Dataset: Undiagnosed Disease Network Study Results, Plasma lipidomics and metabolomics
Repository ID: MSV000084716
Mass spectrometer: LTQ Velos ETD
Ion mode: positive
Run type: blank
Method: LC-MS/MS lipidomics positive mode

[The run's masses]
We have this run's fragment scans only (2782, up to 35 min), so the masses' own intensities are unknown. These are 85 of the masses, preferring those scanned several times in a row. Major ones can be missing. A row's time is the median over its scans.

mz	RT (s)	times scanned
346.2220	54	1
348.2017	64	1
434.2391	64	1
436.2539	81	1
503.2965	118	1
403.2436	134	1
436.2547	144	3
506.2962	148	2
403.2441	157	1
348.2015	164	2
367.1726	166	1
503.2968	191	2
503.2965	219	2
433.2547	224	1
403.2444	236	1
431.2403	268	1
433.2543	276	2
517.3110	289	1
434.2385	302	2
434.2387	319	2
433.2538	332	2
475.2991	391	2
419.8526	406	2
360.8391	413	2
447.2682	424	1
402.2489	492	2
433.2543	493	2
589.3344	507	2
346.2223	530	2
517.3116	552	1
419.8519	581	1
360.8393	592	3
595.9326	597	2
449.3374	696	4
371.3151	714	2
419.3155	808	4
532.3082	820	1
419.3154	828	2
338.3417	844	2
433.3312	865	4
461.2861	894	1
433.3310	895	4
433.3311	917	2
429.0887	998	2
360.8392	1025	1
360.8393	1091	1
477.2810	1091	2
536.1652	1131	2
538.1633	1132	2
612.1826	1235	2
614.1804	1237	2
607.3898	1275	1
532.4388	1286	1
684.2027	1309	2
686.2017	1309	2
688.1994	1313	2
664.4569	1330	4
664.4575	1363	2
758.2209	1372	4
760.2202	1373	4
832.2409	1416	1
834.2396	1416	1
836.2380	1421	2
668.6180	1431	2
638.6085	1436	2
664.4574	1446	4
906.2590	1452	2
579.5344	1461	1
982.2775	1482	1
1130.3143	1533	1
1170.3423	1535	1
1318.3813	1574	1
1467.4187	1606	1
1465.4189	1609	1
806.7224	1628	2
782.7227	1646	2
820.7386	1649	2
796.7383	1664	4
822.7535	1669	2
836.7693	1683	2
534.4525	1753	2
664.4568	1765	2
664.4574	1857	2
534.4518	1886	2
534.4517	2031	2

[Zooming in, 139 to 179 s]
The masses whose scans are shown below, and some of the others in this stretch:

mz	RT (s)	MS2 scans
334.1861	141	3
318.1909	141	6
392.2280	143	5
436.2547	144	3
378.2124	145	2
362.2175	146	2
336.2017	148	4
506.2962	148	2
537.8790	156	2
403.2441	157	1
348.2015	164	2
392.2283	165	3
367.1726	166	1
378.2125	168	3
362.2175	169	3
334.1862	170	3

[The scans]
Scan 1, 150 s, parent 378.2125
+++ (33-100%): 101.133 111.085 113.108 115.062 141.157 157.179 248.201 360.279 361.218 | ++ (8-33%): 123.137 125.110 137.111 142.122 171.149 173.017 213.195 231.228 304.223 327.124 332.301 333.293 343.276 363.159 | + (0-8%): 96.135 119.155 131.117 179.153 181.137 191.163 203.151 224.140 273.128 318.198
Tentative composition C17H32NO8+. Another ion of the same compound would help confirm this. Some main peaks are unassigned, so the spectrum may be mixed.

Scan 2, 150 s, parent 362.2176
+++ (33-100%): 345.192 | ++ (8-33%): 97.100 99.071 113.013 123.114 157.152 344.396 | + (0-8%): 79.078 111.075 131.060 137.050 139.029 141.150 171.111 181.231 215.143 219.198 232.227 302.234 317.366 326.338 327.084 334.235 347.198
Composition C17H32NO7+; not identified further. A better scan would help confirm this.
Structure candidates for C17H28O7 [M+NH4]+, most likely first:
- [6-oxo-6-(2-prop-2-enoyloxyethoxy)hexyl] 6-hydroxyhexanoate, C=CC(=O)OCCOC(=O)CCCCCOC(=O)CCCCCO: 0.10
- C=CC(=O)OCCCOC(C1COC(C)(C)O1)C1COC(C)(C)O1: 0.04
- not listed: 0.86
Annotated peaks:
- 215.143 = C15H19O+
- 232.227 = C13H30NO2+
- 345.192 = C17H29O7+ (NH3 lost)

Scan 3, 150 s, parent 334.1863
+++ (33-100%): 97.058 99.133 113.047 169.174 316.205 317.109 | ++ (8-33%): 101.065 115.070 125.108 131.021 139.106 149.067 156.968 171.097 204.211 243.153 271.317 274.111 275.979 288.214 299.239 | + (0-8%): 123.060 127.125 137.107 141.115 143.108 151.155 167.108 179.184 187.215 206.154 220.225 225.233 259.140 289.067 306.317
Composition C15H28NO7+; not identified further. A better scan would help confirm this. Some main peaks are unassigned, so the spectrum may be mixed.

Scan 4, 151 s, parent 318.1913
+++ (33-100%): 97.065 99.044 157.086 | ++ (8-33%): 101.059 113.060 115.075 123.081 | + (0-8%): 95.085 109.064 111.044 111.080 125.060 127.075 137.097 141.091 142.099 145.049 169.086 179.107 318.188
Likely formula C15H24O6 ([M+NH4]+, ion C15H28NO6+).
Structure candidates for C15H24O6 [M+NH4]+, most likely first:
- CC=COC1C(C2COC(C)(C)O2)OC2OC(C)(C)OC21: 0.11
- not listed: 0.89
Annotated peaks:
- 95.085 = C7H11+
- 97.065 = C6H9O+
- 99.044 = C5H7O2+
- 101.059 = C5H9O2+
- 109.064 = C7H9O+
- 113.060 = C6H9O2+
- 115.075 = C6H11O2+
- 123.081 = C8H11O+
- 125.060 = C7H9O2+
- 141.091 = C8H13O2+
- 157.086 = C8H13O3+
- 169.086 = C9H13O3+
- 318.188 = C15H28NO6+ precursor

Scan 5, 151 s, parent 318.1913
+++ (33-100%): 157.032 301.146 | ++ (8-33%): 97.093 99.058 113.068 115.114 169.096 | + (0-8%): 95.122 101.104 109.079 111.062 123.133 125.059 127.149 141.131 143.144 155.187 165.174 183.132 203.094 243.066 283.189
Composition C15H28NO6+; not identified further. A better scan would help confirm this. Some main peaks are unassigned, so the spectrum may be mixed.

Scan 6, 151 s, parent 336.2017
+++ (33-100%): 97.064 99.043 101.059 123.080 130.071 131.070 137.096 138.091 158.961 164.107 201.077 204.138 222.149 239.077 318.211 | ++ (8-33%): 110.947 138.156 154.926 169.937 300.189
Tentative composition C15H30NO7+. Another ion of the same compound would help confirm this.
Annotated peaks:
- 97.064 = C6H9O+
- 99.043 = C5H7O2+
- 101.059 = C5H9O2+
- 123.080 = C8H11O+
- 131.070 = C6H11O3+
- 137.096 = C9H13O+
- 138.091 = C8H12NO+
- 164.107 = C10H14NO+
- 204.138 = C13H18NO+
- 222.149 = C13H20NO2+

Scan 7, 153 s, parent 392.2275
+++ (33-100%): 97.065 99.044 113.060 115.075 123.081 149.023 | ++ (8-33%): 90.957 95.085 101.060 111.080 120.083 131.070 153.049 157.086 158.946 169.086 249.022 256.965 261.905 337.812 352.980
Tentative composition C18H34NO8+.
Annotated peaks:
- 95.085 = C7H11+
- 97.065 = C6H9O+
- 99.044 = C5H7O2+
- 101.060 = C5H9O2+
- 111.080 = C7H11O+
- 113.060 = C6H9O2+
- 115.075 = C6H11O2+
- 123.081 = C8H11O+
- 131.070 = C6H11O3+
- 149.023 = C8H5O3+
- 157.086 = C8H13O3+
- 169.086 = C9H13O3+

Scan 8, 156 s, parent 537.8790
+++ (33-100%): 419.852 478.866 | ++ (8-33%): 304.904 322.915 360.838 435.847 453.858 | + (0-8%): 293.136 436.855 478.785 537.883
Reads as inorganic or metal-containing ion.

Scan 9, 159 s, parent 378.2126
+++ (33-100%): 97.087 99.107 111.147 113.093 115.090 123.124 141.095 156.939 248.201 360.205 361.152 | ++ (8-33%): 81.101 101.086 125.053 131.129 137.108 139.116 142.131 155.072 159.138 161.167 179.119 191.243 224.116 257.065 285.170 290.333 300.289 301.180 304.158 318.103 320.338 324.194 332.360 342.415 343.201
By mass alone: 159.138 C9H19O2+, 131.129 C5H15N4+.

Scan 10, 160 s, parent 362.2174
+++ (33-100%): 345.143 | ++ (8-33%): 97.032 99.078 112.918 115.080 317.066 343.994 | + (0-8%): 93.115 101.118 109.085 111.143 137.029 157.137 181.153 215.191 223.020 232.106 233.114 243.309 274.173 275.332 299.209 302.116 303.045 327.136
Tentative composition C17H32NO7+. A better scan would help confirm this. Some main peaks are unassigned, so the spectrum may be mixed.

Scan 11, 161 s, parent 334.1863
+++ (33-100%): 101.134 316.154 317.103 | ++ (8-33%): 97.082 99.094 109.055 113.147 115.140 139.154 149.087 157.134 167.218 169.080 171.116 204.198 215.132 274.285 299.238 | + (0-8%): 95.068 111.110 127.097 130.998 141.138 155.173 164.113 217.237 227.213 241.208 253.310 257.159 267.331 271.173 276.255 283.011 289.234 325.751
Composition C15H28NO7+; not identified further. A better scan would help confirm this.

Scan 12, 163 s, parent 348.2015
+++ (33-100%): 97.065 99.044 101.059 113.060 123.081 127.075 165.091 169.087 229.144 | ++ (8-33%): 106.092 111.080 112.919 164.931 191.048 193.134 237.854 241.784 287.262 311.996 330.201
Tentative composition C16H30NO7+.
Structure candidates for C16H26O7 [M+NH4]+, most likely first:
- Tetraethylene glycol dimethacrylate, C=C(C)C(=O)OCCOCCOCCOCCOC(=O)C(=C)C: 0.14
- CCOC(=O)C=CC1OC(C)(C)OC1C(O)C1COC(C)(C)O1: 0.04
- not listed: 0.82
Annotated peaks:
- 97.065 = C6H9O+
- 99.044 = C5H7O2+
- 101.059 = C5H9O2+
- 111.080 = C7H11O+
- 113.060 = C6H9O2+
- 123.081 = C8H11O+
- 127.075 = C7H11O2+
- 165.091 = C10H13O2+
- 169.087 = C9H13O3+
- 229.144 = C12H21O4+

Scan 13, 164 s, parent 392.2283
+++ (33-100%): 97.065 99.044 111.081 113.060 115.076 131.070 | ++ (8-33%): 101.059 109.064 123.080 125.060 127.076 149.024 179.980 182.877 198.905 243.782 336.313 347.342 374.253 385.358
Tentative composition C18H34NO8+.
Annotated peaks:
- 97.065 = C6H9O+
- 99.044 = C5H7O2+
- 101.059 = C5H9O2+
- 109.064 = C7H9O+
- 111.081 = C7H11O+
- 113.060 = C6H9O2+
- 115.076 = C6H11O2+
- 123.080 = C8H11O+
- 125.060 = C7H9O2+
- 127.076 = C7H11O2+
- 131.070 = C6H11O3+

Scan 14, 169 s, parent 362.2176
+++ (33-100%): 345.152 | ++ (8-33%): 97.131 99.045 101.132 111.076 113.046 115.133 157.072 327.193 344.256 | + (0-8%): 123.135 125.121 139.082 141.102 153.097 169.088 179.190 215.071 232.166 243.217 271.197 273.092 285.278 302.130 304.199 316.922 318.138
Tentative composition C17H32NO7+. A better scan would help confirm this.

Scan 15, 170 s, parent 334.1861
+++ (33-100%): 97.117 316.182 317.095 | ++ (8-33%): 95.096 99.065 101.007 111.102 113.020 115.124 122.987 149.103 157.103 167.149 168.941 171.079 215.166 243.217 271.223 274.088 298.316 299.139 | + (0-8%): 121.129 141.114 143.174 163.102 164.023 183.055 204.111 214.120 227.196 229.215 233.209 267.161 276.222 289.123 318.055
Composition C15H28NO7+; not identified further. A better scan would help confirm this. Some main peaks are unassigned, so the spectrum may be mixed.

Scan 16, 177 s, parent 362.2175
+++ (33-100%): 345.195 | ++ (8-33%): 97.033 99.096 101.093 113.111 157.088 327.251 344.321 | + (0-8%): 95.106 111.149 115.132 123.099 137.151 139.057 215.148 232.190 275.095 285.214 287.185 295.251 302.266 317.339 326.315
Composition C17H32NO7+; not identified further. A better scan would help confirm this.

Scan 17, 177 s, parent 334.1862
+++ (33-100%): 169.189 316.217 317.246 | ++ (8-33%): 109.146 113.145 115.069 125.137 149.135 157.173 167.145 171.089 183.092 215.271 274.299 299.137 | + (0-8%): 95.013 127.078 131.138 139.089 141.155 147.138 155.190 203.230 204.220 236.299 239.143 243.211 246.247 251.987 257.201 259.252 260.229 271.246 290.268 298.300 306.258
Composition C15H28NO7+; not identified further. A better scan would help confirm this. Some main peaks are unassigned, so the spectrum may be mixed.

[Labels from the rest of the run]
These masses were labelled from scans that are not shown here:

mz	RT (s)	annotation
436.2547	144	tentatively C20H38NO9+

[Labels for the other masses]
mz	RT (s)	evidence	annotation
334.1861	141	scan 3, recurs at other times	probably C15H28NO7+ (the spectrum may be mixed) (perhaps background, or a peak's tail)
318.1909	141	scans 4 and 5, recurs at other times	probably C15H24O6 [M+NH4]+ (perhaps background, or a peak's tail)
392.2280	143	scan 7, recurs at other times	tentatively C18H34NO8+ (perhaps background, or a peak's tail)
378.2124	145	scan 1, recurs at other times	tentatively C17H32NO8+ (the spectrum may be mixed) (perhaps background, or a peak's tail)
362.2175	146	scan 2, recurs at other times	probably C17H32NO7+ (perhaps background, or a peak's tail)
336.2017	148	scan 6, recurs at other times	tentatively C15H30NO7+ (perhaps background, or a peak's tail)
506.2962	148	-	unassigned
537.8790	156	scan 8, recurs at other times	probably an inorganic or metal-containing ion (perhaps background, or a peak's tail)
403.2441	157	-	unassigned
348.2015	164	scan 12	tentatively C16H30NO7+
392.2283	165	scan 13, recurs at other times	tentatively C18H34NO8+ (perhaps background, or a peak's tail)
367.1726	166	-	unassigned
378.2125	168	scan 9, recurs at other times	unassigned (perhaps background, or a peak's tail)
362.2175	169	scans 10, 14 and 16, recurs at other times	tentatively C17H32NO7+ (the spectrum may be mixed) (perhaps background, or a peak's tail)
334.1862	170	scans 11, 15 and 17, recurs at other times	probably C15H28NO7+ (perhaps background, or a peak's tail)